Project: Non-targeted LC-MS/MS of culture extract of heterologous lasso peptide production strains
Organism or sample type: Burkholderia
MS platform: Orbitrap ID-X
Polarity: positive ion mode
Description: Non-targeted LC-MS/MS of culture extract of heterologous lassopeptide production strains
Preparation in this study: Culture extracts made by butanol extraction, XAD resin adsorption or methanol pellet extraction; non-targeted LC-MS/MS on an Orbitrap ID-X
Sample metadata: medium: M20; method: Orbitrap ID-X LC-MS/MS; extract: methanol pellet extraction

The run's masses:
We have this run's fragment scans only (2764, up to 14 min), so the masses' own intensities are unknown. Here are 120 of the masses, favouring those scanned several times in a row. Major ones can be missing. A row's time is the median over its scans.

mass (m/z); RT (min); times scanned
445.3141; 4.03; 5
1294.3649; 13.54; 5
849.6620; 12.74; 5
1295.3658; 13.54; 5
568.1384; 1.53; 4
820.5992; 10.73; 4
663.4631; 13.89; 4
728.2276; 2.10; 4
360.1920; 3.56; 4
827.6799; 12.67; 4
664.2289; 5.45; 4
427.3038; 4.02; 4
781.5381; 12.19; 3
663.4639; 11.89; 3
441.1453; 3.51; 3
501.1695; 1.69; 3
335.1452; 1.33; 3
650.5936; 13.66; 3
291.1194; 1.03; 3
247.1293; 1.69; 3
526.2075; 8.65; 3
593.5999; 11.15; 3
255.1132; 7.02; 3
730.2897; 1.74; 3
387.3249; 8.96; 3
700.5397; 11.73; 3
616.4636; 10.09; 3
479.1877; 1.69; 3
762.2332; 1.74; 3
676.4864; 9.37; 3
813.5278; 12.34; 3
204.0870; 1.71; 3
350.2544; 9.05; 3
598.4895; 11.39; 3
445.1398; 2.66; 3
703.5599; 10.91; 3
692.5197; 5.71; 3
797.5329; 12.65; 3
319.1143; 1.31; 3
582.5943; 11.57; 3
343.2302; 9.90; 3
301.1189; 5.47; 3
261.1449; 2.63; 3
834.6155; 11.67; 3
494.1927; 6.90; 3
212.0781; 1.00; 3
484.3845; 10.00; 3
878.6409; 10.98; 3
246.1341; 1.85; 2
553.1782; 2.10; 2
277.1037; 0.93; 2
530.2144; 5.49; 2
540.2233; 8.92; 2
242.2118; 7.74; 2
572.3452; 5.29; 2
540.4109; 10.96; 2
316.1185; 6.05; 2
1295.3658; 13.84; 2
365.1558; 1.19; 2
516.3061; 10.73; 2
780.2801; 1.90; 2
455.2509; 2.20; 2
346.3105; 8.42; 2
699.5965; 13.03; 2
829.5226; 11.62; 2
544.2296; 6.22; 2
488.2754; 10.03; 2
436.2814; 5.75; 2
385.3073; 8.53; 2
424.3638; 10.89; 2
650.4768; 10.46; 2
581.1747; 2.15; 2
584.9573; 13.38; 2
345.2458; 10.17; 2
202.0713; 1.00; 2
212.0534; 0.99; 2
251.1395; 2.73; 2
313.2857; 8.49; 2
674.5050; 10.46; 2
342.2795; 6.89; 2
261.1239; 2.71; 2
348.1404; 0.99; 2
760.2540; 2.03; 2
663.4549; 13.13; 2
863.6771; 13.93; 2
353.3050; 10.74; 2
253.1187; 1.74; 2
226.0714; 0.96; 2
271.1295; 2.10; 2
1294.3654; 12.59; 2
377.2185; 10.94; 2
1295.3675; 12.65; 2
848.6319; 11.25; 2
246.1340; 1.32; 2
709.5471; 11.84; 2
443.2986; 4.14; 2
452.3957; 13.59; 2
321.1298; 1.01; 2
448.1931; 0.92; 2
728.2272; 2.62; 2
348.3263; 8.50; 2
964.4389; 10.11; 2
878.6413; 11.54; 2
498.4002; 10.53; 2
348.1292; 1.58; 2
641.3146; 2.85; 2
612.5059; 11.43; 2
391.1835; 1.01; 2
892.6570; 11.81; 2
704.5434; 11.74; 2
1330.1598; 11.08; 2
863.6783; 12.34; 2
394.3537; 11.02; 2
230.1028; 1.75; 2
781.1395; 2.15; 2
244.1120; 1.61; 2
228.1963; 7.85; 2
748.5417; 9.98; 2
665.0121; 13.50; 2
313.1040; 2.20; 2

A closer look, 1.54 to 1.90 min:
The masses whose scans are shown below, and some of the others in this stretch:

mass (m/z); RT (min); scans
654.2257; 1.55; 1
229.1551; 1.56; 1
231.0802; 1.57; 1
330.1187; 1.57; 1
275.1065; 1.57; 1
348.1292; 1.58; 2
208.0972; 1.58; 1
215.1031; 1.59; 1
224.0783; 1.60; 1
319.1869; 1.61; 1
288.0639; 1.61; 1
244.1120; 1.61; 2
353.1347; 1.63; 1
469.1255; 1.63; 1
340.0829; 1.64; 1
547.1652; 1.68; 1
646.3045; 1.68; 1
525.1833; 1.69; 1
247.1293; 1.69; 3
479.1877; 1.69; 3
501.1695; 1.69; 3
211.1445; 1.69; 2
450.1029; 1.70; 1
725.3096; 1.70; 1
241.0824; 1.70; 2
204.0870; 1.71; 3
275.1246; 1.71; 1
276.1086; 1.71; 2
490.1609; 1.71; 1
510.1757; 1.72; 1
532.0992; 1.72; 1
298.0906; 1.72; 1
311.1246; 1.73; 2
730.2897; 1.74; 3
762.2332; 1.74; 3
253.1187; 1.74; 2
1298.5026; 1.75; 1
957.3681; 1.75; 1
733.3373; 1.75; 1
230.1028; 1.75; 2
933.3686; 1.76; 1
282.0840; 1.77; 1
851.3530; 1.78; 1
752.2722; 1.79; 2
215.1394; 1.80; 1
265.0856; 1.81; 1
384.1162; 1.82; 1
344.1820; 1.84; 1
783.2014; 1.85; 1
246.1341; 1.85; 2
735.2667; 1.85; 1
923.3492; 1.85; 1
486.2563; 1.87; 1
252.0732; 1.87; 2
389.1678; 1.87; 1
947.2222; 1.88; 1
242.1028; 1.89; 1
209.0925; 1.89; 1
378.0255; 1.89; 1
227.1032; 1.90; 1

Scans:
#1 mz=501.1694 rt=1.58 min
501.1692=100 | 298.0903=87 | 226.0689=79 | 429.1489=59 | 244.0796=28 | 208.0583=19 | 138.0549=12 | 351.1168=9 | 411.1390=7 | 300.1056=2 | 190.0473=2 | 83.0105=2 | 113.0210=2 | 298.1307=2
[M+Na]+ of C19H30N2O12, probably (NAG)(anNAM)-None, CC(=O)NC1C(OC2C3COC(O3)C(NC(C)=O)C2OC(C)C(=O)O)OC(CO)C(O)C1O. (p = 0.77).
Candidates for C19H30N2O12 [M+Na]+, with the chance of each: (NAG)(anNAM)-None, CC(=O)NC1C(OC2C3COC(O3)C(NC(C)=O)C2OC(C)C(=O)O)OC(CO)C(O)C1O (0.77); none of these (0.23)
Peak formulas, by exact mass: 138.0549 C7H8NO2+; 208.0583 C8H11NNaO4+; 226.0689 C8H13NNaO5+; 244.0796 C8H15NNaO6+; 298.0903 C11H17NNaO7+; 351.1168 C14H20N2NaO7+; 501.1692 C19H30N2NaO12+ (precursor)

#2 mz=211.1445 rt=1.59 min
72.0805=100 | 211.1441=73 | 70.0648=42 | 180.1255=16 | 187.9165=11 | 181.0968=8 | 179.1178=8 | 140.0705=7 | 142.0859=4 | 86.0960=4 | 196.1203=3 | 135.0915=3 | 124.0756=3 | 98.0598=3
Ion C11H19N2O2+, likely [M+H]+ of C11H18N2O2; structure open. (p = 0.91).
Peak formulas, by exact mass: 70.0648 C4H8N+; 72.0805 C4H10N+; 140.0705 C7H10NO2+ (loss of C4H9N); 142.0859 C7H12NO2+ (loss of C4H7N); 179.1178 C10H15N2O+ (loss of CH4O); 180.1255 C10H16N2O+•; 181.0968 C9H13N2O2+ (loss of C2H6); 211.1441 C11H19N2O2+ (precursor)

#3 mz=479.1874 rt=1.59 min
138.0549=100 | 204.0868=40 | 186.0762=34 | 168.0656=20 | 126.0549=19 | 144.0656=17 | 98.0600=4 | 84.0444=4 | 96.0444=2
Comes out with scan 1, and together they fit one molecule, C19H30N2O12, as [M+Na]+ there and [M+H]+ here. Without that clue: Likely (NAG)(NAM)-None, CC(=O)NC1C(OC2C(CO)OC(O)C(NC(C)=O)C2OC(C)C(=O)O)OC(CO)C(O)C1O or a close isomer (C19H32N2O13, [M+H-H2O]+). (p = 0.82). Class: Organooxygen compounds.
Candidates, with the chance of each: (NAG)(NAM)-None, CC(=O)NC1C(OC2C(CO)OC(O)C(NC(C)=O)C2OC(C)C(=O)O)OC(CO)C(O)C1O as [M+H-H2O]+ (0.48); (NAG)(anNAM)-None, CC(=O)NC1C(OC2C3COC(O3)C(NC(C)=O)C2OC(C)C(=O)O)OC(CO)C(O)C1O as [M+H]+ (0.07); beta-MurNAc-(1->4)-GlcpNAc, CC(=O)NC1C(O)OC(CO)C(OC2OC(CO)C(O)C(OC(C)C(=O)O)C2NC(C)=O)C1O as [M+H-H2O]+ (0.07); CC(=O)NC1C(OC(=O)C(C)OC2C(O)C(CO)OC(O)C2NC(C)=O)OC(CO)C(O)C1O as [M+H-H2O]+ (0.03); none of these (0.35)
Peak formulas, by exact mass: 98.0600 C5H8NO+; 126.0549 C6H8NO2+; 138.0549 C7H8NO2+; 144.0656 C6H10NO3+; 168.0656 C8H10NO3+; 186.0762 C8H12NO4+; 204.0868 C8H14NO5+

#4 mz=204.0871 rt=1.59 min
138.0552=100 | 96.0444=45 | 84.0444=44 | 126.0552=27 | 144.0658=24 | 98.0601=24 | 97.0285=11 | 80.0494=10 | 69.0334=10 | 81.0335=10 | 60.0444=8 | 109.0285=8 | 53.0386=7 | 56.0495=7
Ion formula C8H14NO5+; adduct and structure open. (p = 1.00). Class: Organooxygen compounds.
Peak formulas, by exact mass: 53.0386 C4H5+; 56.0495 C3H6N+; 60.0444 C2H6NO+; 69.0334 C4H5O+; 80.0494 C5H6N+; 81.0335 C5H5O+; 84.0444 C4H6NO+; 96.0444 C5H6NO+; 97.0285 C5H5O2+; 98.0601 C5H8NO+; 109.0285 C6H5O2+; 126.0552 C6H8NO2+ (loss of C2H6O3); 138.0552 C7H8NO2+; 144.0658 C6H10NO3+ (loss of C2H4O2)

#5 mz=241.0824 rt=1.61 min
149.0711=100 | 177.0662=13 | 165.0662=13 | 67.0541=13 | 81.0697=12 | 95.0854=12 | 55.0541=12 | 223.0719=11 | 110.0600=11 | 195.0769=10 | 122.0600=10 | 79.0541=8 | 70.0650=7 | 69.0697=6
Ion formula C10H13N2O5+; adduct and structure open. (p = 1.00).
Peak formulas, by exact mass: 55.0541 C4H7+; 67.0541 C5H7+; 69.0697 C5H9+; 70.0650 C4H8N+; 79.0541 C6H7+; 81.0697 C6H9+; 95.0854 C7H11+; 110.0600 C6H8NO+; 122.0600 C7H8NO+; 149.0711 C8H9N2O+ (loss of C2H4O4); 165.0662 C8H9N2O2+ (loss of C2H4O3); 177.0662 C9H9N2O2+ (loss of CH2O2 + H2O); 195.0769 C9H11N2O3+ (loss of CH2O2); 223.0719 C10H11N2O4+ (loss of H2O)

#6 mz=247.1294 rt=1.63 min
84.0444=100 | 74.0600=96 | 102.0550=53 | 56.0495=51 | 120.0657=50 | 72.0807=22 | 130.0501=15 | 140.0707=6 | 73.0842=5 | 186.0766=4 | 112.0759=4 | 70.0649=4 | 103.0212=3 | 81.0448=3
Ion C10H19N2O5+, likely [M+H]+ of C10H18N2O5; structure open. (p = 0.78). Class: Carboxylic acids and derivatives.
Peak formulas, by exact mass: 56.0495 C3H6N+; 72.0807 C4H10N+; 74.0600 C3H8NO+; 84.0444 C4H6NO+; 102.0550 C4H8NO2+; 120.0657 C4H10NO3+; 130.0501 C5H8NO3+; 140.0707 C7H10NO2+; 186.0766 C8H12NO4+ (loss of C2H7NO)

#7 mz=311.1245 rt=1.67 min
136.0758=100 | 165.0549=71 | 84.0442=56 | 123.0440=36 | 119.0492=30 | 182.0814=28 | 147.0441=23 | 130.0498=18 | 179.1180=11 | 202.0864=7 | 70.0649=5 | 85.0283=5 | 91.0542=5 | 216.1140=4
Putatively Glutamyltyrosine (C14H18N2O6, [M+H]+): NC(CCC(O)=NC(Cc1ccc(O)cc1)C(=O)O)C(=O)O A positional isomer or stereoisomer could give the same spectrum. Class: Organic acids and derivatives / Carboxylic acids and derivatives.
Peak formulas, by exact mass: 84.0442 C4H6NO+; 91.0542 C7H7+ benzyl/tropylium; 119.0492 C8H7O+; 123.0440 C7H7O2+; 130.0498 C5H8NO3+; 136.0758 C8H10NO+ tyrosine immonium; 147.0441 C9H7O2+; 165.0549 C9H9O3+; 182.0814 C9H12NO3+; 202.0864 C12H12NO2+

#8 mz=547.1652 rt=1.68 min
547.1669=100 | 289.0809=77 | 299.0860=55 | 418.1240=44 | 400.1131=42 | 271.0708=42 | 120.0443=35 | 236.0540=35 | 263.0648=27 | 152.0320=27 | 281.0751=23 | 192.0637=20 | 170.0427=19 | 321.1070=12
Tentatively Nc1ccc(C(=O)NC(CCC(=O)NC(CCC(=O)NC(CCC(=O)O)C(=O)O)C(=O)O)C(=O)O)cc1 (C22H28N4O11, [M+Na]+). Another ion of the same compound would help confirm this. (p = 0.64).
Peak formulas, by exact mass: 120.0443 C7H6NO+; 152.0320 C5H7NNaO3+; 170.0427 C5H9NNaO4+; 192.0637 C8H11NNaO3+; 263.0648 C10H12N2NaO5+; 271.0708 C14H11N2O4+; 281.0751 C10H14N2NaO6+; 289.0809 C14H13N2O5+; 418.1240 C19H20N3O8+; 547.1669 C22H28N4NaO11+ (precursor)

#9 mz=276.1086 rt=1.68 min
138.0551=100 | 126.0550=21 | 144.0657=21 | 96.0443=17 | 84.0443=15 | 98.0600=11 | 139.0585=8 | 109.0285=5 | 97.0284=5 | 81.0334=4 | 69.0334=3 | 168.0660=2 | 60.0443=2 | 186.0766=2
Ion formula C11H18NO7+; adduct and structure open. (p = 1.00). Class: Organooxygen compounds.
Peak formulas, by exact mass: 84.0443 C4H6NO+; 96.0443 C5H6NO+; 97.0284 C5H5O2+; 98.0600 C5H8NO+; 109.0285 C6H5O2+; 126.0550 C6H8NO2+; 138.0551 C7H8NO2+; 144.0657 C6H10NO3+

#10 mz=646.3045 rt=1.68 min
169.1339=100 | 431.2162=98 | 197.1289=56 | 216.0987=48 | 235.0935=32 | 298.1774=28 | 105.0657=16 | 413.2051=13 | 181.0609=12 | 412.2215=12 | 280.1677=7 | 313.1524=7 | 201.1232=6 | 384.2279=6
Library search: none. Formula: undetermined. Small ions: 169.1339 C9H17N2O+, 105.0657 C3H9N2O2+.

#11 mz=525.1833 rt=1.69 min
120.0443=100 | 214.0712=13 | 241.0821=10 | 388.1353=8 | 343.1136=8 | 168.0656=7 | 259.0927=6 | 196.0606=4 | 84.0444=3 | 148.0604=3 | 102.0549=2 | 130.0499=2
Comes out with scan 8, and together they fit one molecule, C22H28N4O11, as [M+Na]+ there and [M+H]+ here. [M+H]+ of C22H28N4O11, probably Nc1ccc(C(=O)NC(CCC(=O)NC(CCC(=O)NC(CCC(=O)O)C(=O)O)C(=O)O)C(=O)O)cc1. (p = 0.70). Class: Carboxylic acids and derivatives.
Candidates for C22H28N4O11 [M+H]+, with the chance of each: Nc1ccc(C(=O)NC(CCC(=O)NC(CCC(=O)NC(CCC(=O)O)C(=O)O)C(=O)O)C(=O)O)cc1 (0.70); none of these (0.30)
Peak formulas, by exact mass: 120.0443 C7H6NO+; 168.0656 C8H10NO3+; 214.0712 C9H12NO5+; 241.0821 C10H13N2O5+; 259.0927 C10H15N2O6+; 343.1136 C14H19N2O8+; 388.1353 C15H22N3O9+

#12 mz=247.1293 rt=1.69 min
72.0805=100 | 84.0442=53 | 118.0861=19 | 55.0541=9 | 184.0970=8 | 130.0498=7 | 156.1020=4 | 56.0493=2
[M+H]+ of C10H18N2O5, probably gamma-glutamylvaline, CC(C)C(NC(=O)CCC(N)C(=O)O)C(=O)O. (p = 0.71). Class: Carboxylic acids and derivatives.
Candidates for C10H18N2O5 [M+H]+, with the chance of each: gamma-glutamylvaline, CC(C)C(NC(=O)CCC(N)C(=O)O)C(=O)O (0.71); 2-amino-5-[[(1S)-1-carboxybutyl]amino]-5-oxopentanoic acid, CCCC(NC(=O)CCC(N)C(=O)O)C(=O)O (0.04); none of these (0.25)
Peak formulas, by exact mass: 55.0541 C4H7+; 72.0805 C4H10N+ valine immonium; 84.0442 C4H6NO+; 118.0861 C5H12NO2+; 130.0498 C5H8NO3+; 184.0970 C9H14NO3+ (loss of CH5NO2)

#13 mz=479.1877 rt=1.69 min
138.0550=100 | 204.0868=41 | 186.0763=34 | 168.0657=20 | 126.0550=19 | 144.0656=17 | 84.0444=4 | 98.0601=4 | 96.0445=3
Comes out with scan 1, and together they fit one molecule, C19H30N2O12, as [M+Na]+ there and [M+H]+ here. Going by this scan only: Likely (NAG)(NAM)-None, CC(=O)NC1C(OC2C(CO)OC(O)C(NC(C)=O)C2OC(C)C(=O)O)OC(CO)C(O)C1O or a close isomer (C19H32N2O13, [M+H-H2O]+). (p = 0.82). Class: Organooxygen compounds.
Candidates, with the chance of each: (NAG)(NAM)-None, CC(=O)NC1C(OC2C(CO)OC(O)C(NC(C)=O)C2OC(C)C(=O)O)OC(CO)C(O)C1O as [M+H-H2O]+ (0.48); (NAG)(anNAM)-None, CC(=O)NC1C(OC2C3COC(O3)C(NC(C)=O)C2OC(C)C(=O)O)OC(CO)C(O)C1O as [M+H]+ (0.07); beta-MurNAc-(1->4)-GlcpNAc, CC(=O)NC1C(O)OC(CO)C(OC2OC(CO)C(O)C(OC(C)C(=O)O)C2NC(C)=O)C1O as [M+H-H2O]+ (0.07); CC(=O)NC1C(OC(=O)C(C)OC2C(O)C(CO)OC(O)C2NC(C)=O)OC(CO)C(O)C1O as [M+H-H2O]+ (0.03); none of these (0.35)
Peak formulas, by exact mass: 126.0550 C6H8NO2+; 138.0550 C7H8NO2+; 144.0656 C6H10NO3+; 168.0657 C8H10NO3+; 186.0763 C8H12NO4+; 204.0868 C8H14NO5+

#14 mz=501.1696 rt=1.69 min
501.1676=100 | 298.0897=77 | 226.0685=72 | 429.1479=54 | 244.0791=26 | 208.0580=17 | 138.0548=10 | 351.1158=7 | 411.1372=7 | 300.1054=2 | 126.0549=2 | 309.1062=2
[M+Na]+ of C19H30N2O12, probably (NAG)(anNAM)-None, CC(=O)NC1C(OC2C3COC(O3)C(NC(C)=O)C2OC(C)C(=O)O)OC(CO)C(O)C1O. (p = 0.77).
Candidates for C19H30N2O12 [M+Na]+, with the chance of each: (NAG)(anNAM)-None, CC(=O)NC1C(OC2C3COC(O3)C(NC(C)=O)C2OC(C)C(=O)O)OC(CO)C(O)C1O (0.77); none of these (0.23)
Peak formulas, by exact mass: 138.0548 C7H8NO2+; 208.0580 C8H11NNaO4+; 226.0685 C8H13NNaO5+; 244.0791 C8H15NNaO6+; 298.0897 C11H17NNaO7+; 351.1158 C14H20N2NaO7+; 411.1372 C16H24N2NaO9+ (loss of C3H6O3); 429.1479 C16H26N2NaO10+ (loss of C3H4O2); 501.1676 C19H30N2NaO12+ (precursor)

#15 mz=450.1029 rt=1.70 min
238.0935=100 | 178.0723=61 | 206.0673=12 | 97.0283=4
Ion formula C14H21N5O10P+; adduct and structure open. (p = 0.94). Class: Purine nucleotides.
Peak formulas, by exact mass: 97.0283 C5H5O2+; 178.0723 C7H8N5O+; 206.0673 C8H8N5O2+; 238.0935 C9H12N5O3+

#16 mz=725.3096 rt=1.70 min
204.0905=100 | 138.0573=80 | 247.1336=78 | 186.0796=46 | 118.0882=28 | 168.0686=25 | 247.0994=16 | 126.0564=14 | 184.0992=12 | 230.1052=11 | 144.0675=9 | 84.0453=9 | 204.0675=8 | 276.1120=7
Ion C29H49N4O17+, likely [M+H]+ of C29H48N4O17; structure open.

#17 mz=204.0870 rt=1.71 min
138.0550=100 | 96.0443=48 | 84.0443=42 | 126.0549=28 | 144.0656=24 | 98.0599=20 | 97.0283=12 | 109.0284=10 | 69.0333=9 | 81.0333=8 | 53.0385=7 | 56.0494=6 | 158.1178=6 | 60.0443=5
Ion formula C8H14NO5+; adduct and structure open. (p = 1.00). Class: Organooxygen compounds.
Peak formulas, by exact mass: 53.0385 C4H5+; 56.0494 C3H6N+; 60.0443 C2H6NO+; 69.0333 C4H5O+; 81.0333 C5H5O+; 84.0443 C4H6NO+; 96.0443 C5H6NO+; 97.0283 C5H5O2+; 98.0599 C5H8NO+; 109.0284 C6H5O2+; 126.0549 C6H8NO2+ (loss of C2H6O3); 138.0550 C7H8NO2+; 144.0656 C6H10NO3+ (loss of C2H4O2)

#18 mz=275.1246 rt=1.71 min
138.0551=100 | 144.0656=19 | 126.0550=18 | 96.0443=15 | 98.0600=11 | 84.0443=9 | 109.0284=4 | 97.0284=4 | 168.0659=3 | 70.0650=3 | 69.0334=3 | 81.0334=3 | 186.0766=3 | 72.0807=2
Ion formula C11H19N2O6+; adduct and structure open. (p = 0.98). Class: Organooxygen compounds.
Peak formulas, by exact mass: 84.0443 C4H6NO+; 96.0443 C5H6NO+; 98.0600 C5H8NO+; 109.0284 C6H5O2+; 126.0550 C6H8NO2+; 138.0551 C7H8NO2+; 144.0656 C6H10NO3+

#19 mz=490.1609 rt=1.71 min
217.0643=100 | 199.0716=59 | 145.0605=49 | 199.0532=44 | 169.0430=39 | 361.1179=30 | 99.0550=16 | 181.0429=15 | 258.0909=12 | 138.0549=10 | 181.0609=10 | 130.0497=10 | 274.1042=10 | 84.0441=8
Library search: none. Formula: undetermined. Mass differences fit C5H7NO3 to 361.1179. Small ions: 145.0605 C5H9N2O3+, 138.0549 C7H8NO2+, 130.0497 C5H8NO3+, 99.0550 C4H7N2O+, 84.0441 C4H6NO+.

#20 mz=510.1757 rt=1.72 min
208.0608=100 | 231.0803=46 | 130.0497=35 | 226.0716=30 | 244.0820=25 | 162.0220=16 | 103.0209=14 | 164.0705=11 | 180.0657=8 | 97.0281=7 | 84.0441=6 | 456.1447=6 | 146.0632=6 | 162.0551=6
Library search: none. Ranked ion formulas (unconfirmed): C19H32N3O11S+, score 0.09. Small ions: 130.0497 C5H8NO3+, 84.0441 C4H6NO+.

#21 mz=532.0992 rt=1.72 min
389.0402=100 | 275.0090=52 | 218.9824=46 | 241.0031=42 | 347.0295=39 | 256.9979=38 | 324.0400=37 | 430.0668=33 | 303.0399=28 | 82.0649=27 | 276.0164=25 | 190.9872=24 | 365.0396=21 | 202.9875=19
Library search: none. Formula: undetermined. Small ions: 82.0649 C5H8N+.

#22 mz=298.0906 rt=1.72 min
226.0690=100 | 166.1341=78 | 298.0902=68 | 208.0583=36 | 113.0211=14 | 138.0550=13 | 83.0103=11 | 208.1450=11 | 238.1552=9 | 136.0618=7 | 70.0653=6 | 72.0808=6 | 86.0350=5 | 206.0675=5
Ion C11H17NNaO7+, likely [M+Na]+ of C11H17NO7; structure open. (p = 0.72).
Candidates for C11H17NO7 [M+Na]+, with the chance of each: CC(=O)NC1C2COC(O2)C(O)C1OC(C)C(=O)O (0.15); CC(O)=NC1C2OCC(O2)C(O)C1OC(C)C(=O)O (0.12); none of these (0.73)
Peak formulas, by exact mass: 70.0653 C4H8N+; 72.0808 C4H10N+; 83.0103 C2H4NaO2+; 113.0211 C3H6NaO3+; 138.0550 C7H8NO2+; 208.0583 C8H11NNaO4+ (loss of C3H6O3); 226.0690 C8H13NNaO5+ (loss of C3H4O2); 298.0902 C11H17NNaO7+ (precursor)

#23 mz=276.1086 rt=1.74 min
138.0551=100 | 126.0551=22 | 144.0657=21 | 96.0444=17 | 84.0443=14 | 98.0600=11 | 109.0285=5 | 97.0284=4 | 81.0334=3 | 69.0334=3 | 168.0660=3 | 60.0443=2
Elutes with scan 22, and the two masses fit one molecule, C11H17NO7, as [M+Na]+ there and [M+H]+ here. The ion is then C11H18NO7+.
Peak formulas, by exact mass: 84.0443 C4H6NO+; 96.0444 C5H6NO+; 97.0284 C5H5O2+; 98.0600 C5H8NO+; 109.0285 C6H5O2+; 126.0551 C6H8NO2+; 138.0551 C7H8NO2+; 144.0657 C6H10NO3+

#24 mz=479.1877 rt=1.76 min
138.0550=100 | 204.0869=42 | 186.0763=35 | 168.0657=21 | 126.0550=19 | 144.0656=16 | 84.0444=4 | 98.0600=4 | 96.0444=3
Appears at about the same time as scan 1, and together they fit one molecule, C19H30N2O12, as [M+Na]+ there and [M+H]+ here. From this scan alone: Likely (NAG)(NAM)-None, CC(=O)NC1C(OC2C(CO)OC(O)C(NC(C)=O)C2OC(C)C(=O)O)OC(CO)C(O)C1O or a close isomer (C19H32N2O13, [M+H-H2O]+). (p = 0.82). Class: Organooxygen compounds.
Candidates, with the chance of each: (NAG)(NAM)-None, CC(=O)NC1C(OC2C(CO)OC(O)C(NC(C)=O)C2OC(C)C(=O)O)OC(CO)C(O)C1O as [M+H-H2O]+ (0.48); (NAG)(anNAM)-None, CC(=O)NC1C(OC2C3COC(O3)C(NC(C)=O)C2OC(C)C(=O)O)OC(CO)C(O)C1O as [M+H]+ (0.07); beta-MurNAc-(1->4)-GlcpNAc, CC(=O)NC1C(O)OC(CO)C(OC2OC(CO)C(O)C(OC(C)C(=O)O)C2NC(C)=O)C1O as [M+H-H2O]+ (0.07); CC(=O)NC1C(OC(=O)C(C)OC2C(O)C(CO)OC(O)C2NC(C)=O)OC(CO)C(O)C1O as [M+H-H2O]+ (0.03); none of these (0.35)
Peak formulas, by exact mass: 126.0550 C6H8NO2+; 138.0550 C7H8NO2+; 144.0656 C6H10NO3+; 168.0657 C8H10NO3+; 186.0763 C8H12NO4+; 204.0869 C8H14NO5+

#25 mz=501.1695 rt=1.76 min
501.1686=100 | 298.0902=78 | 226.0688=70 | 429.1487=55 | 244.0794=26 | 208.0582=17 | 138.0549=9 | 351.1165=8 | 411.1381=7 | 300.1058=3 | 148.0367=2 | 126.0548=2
[M+Na]+ of C19H30N2O12, probably (NAG)(anNAM)-None, CC(=O)NC1C(OC2C3COC(O3)C(NC(C)=O)C2OC(C)C(=O)O)OC(CO)C(O)C1O. (p = 0.77).
Candidates for C19H30N2O12 [M+Na]+, with the chance of each: (NAG)(anNAM)-None, CC(=O)NC1C(OC2C3COC(O3)C(NC(C)=O)C2OC(C)C(=O)O)OC(CO)C(O)C1O (0.77); none of these (0.23)
Peak formulas, by exact mass: 138.0549 C7H8NO2+; 208.0582 C8H11NNaO4+; 226.0688 C8H13NNaO5+; 244.0794 C8H15NNaO6+; 298.0902 C11H17NNaO7+; 300.1058 C11H19NNaO7+; 351.1165 C14H20N2NaO7+; 501.1686 C19H30N2NaO12+ (precursor)

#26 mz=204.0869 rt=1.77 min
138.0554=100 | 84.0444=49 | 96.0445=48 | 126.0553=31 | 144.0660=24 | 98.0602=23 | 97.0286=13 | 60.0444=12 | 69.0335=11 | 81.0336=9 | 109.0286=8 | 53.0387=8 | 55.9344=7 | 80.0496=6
Ion formula C8H14NO5+; adduct and structure open. (p = 1.00). Class: Organooxygen compounds.
Peak formulas, by exact mass: 53.0387 C4H5+; 60.0444 C2H6NO+; 69.0335 C4H5O+; 80.0496 C5H6N+; 81.0336 C5H5O+; 84.0444 C4H6NO+; 96.0445 C5H6NO+; 97.0286 C5H5O2+; 98.0602 C5H8NO+; 109.0286 C6H5O2+; 126.0553 C6H8NO2+ (loss of C2H6O3); 138.0554 C7H8NO2+; 144.0660 C6H10NO3+ (loss of C2H4O2)

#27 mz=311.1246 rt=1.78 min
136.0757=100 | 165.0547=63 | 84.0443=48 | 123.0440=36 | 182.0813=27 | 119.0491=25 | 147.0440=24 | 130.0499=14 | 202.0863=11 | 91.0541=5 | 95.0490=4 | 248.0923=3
Putatively Glutamyltyrosine (C14H18N2O6, [M+H]+): NC(CCC(O)=NC(Cc1ccc(O)cc1)C(=O)O)C(=O)O. Compound class: Organic acids and derivatives / Carboxylic acids and derivatives.
Peak formulas, by exact mass: 84.0443 C4H6NO+; 91.0541 C7H7+ benzyl/tropylium; 95.0490 C6H7O+; 119.0491 C8H7O+; 123.0440 C7H7O2+; 130.0499 C5H8NO3+; 136.0757 C8H10NO+ tyrosine immonium; 147.0440 C9H7O2+; 165.0547 C9H9O3+; 182.0813 C9H12NO3+; 202.0863 C12H12NO2+; 248.0923 C13H14NO4+ (loss of CH5NO2)

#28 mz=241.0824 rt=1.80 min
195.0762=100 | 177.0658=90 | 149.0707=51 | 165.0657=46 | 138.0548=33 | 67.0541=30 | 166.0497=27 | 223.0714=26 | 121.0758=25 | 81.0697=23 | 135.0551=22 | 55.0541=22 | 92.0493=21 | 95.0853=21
Ion formula C10H13N2O5+; adduct and structure open. (p = 1.00).
Peak formulas, by exact mass: 55.0541 C4H7+; 67.0541 C5H7+; 81.0697 C6H9+; 92.0493 C6H6N+; 95.0853 C7H11+; 121.0758 C7H9N2+; 135.0551 C7H7N2O+; 138.0548 C7H8NO2+; 149.0707 C8H9N2O+ (loss of C2H4O4); 165.0657 C8H9N2O2+ (loss of C2H4O3); 166.0497 C8H8NO3+ (loss of C2H5NO2); 177.0658 C9H9N2O2+ (loss of CH2O2 + H2O); 195.0762 C9H11N2O3+ (loss of CH2O2); 223.0714 C10H11N2O4+ (loss of H2O)

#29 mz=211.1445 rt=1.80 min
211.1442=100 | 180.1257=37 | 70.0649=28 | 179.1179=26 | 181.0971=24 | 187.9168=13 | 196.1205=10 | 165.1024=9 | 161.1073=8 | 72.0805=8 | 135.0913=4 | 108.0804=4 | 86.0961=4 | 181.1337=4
Ion C11H19N2O2+, likely [M+H]+ of C11H18N2O2; structure open. (p = 0.82).
Peak formulas, by exact mass: 70.0649 C4H8N+; 72.0805 C4H10N+; 86.0961 C5H12N+; 108.0804 C7H10N+; 135.0913 C8H11N2+ (loss of C3H8O2); 161.1073 C10H13N2+; 165.1024 C9H13N2O+ (loss of C2H6O); 179.1179 C10H15N2O+ (loss of CH4O); 180.1257 C10H16N2O+•; 181.0971 C9H13N2O2+ (loss of C2H6); 181.1337 C10H17N2O+ (loss of CH2O); 196.1205 C10H16N2O2+•; 211.1442 C11H19N2O2+ (precursor)

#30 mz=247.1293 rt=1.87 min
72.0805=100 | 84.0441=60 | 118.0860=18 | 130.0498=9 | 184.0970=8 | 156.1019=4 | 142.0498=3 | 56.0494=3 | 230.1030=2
[M+H]+ of C10H18N2O5, probably gamma-glutamylvaline, CC(C)C(NC(=O)CCC(N)C(=O)O)C(=O)O. (p = 0.71). Class: Carboxylic acids and derivatives.
Candidates for C10H18N2O5 [M+H]+, with the chance of each: gamma-glutamylvaline, CC(C)C(NC(=O)CCC(N)C(=O)O)C(=O)O (0.71); 2-amino-5-[[(1S)-1-carboxybutyl]amino]-5-oxopentanoic acid, CCCC(NC(=O)CCC(N)C(=O)O)C(=O)O (0.04); none of these (0.25)
Peak formulas, by exact mass: 72.0805 C4H10N+ valine immonium; 84.0441 C4H6NO+; 118.0860 C5H12NO2+; 130.0498 C5H8NO3+; 156.1019 C8H14NO2+ (loss of C2H5NO3); 184.0970 C9H14NO3+ (loss of CH5NO2)

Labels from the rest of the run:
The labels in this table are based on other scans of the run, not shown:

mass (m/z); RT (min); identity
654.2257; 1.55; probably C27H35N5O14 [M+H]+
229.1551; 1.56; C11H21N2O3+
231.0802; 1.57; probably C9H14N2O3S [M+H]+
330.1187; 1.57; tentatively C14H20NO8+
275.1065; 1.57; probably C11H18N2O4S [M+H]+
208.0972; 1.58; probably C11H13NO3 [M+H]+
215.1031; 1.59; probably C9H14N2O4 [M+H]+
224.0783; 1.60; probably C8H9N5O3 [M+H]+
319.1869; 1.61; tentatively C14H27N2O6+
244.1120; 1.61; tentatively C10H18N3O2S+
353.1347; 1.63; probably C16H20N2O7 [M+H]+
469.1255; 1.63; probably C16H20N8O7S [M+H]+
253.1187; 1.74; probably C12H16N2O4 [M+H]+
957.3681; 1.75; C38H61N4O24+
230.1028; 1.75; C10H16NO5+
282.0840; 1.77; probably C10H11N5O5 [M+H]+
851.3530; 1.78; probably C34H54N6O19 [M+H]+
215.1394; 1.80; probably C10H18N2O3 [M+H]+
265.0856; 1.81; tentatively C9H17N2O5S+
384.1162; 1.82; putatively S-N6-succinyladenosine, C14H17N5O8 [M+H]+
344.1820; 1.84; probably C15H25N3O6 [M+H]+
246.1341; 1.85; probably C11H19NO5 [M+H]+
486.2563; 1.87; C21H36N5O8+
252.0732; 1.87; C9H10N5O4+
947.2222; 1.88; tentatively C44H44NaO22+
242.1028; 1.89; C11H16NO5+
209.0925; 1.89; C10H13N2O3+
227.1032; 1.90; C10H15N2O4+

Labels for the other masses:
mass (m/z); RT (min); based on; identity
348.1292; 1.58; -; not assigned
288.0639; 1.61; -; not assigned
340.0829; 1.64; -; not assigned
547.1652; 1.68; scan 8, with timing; probably [M+Na]+ of the molecule that gives 525.1833 (C22H28N4O11)
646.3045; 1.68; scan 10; not assigned
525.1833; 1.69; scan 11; likely Nc1ccc(C(=O)NC(CCC(=O)NC(CCC(=O)NC(CCC(=O)O)C(=O)O)C(=O)O)C(=O)O)cc1, C22H28N4O11 [M+H]+
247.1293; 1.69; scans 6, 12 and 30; likely gamma-glutamylvaline, C10H18N2O5 [M+H]+
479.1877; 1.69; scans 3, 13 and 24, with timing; likely (NAG)(NAM)-None or an isomer, C19H32N2O13 [M+H-H2O]+, though it may just be [M+H]+ of the molecule that gives 501.1695 (likely (NAG)(anNAM)-None)
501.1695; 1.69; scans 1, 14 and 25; likely (NAG)(anNAM)-None, C19H30N2O12 [M+Na]+
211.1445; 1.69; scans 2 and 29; probably C11H18N2O2 [M+H]+
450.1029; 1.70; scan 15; C14H21N5O10P+
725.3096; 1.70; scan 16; probably C29H48N4O17 [M+H]+
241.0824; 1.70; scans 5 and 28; C10H13N2O5+
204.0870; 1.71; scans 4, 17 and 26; C8H14NO5+
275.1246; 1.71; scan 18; C11H19N2O6+
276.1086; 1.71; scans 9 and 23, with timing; probably [M+H]+ of the molecule that gives 298.0906 (C11H17NO7)
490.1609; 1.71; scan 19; not assigned
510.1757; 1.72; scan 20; not assigned
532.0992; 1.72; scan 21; not assigned
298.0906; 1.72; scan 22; probably C11H17NO7 [M+Na]+
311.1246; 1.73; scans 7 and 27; putatively Glutamyltyrosine, C14H18N2O6 [M+H]+
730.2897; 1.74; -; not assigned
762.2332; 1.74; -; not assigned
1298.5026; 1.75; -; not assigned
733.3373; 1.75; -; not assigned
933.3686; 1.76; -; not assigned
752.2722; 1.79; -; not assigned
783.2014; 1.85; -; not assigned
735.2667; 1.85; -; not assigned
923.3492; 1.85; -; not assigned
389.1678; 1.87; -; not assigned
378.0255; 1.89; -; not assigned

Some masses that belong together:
- At 1.69 min, 2 masses probably come from one molecule, likely Nc1ccc(C(=O)NC(CCC(=O)NC(CCC(=O)NC(CCC(=O)O)C(=O)O)C(=O)O)C(=O)O)cc1 (C22H28N4O11): 525.1833 [M+H]+ and 547.1652 [M+Na]+.
- At 1.72 min, 2 masses probably come from one molecule, C11H17NO7: 298.0906 [M+Na]+ and 276.1086 [M+H]+.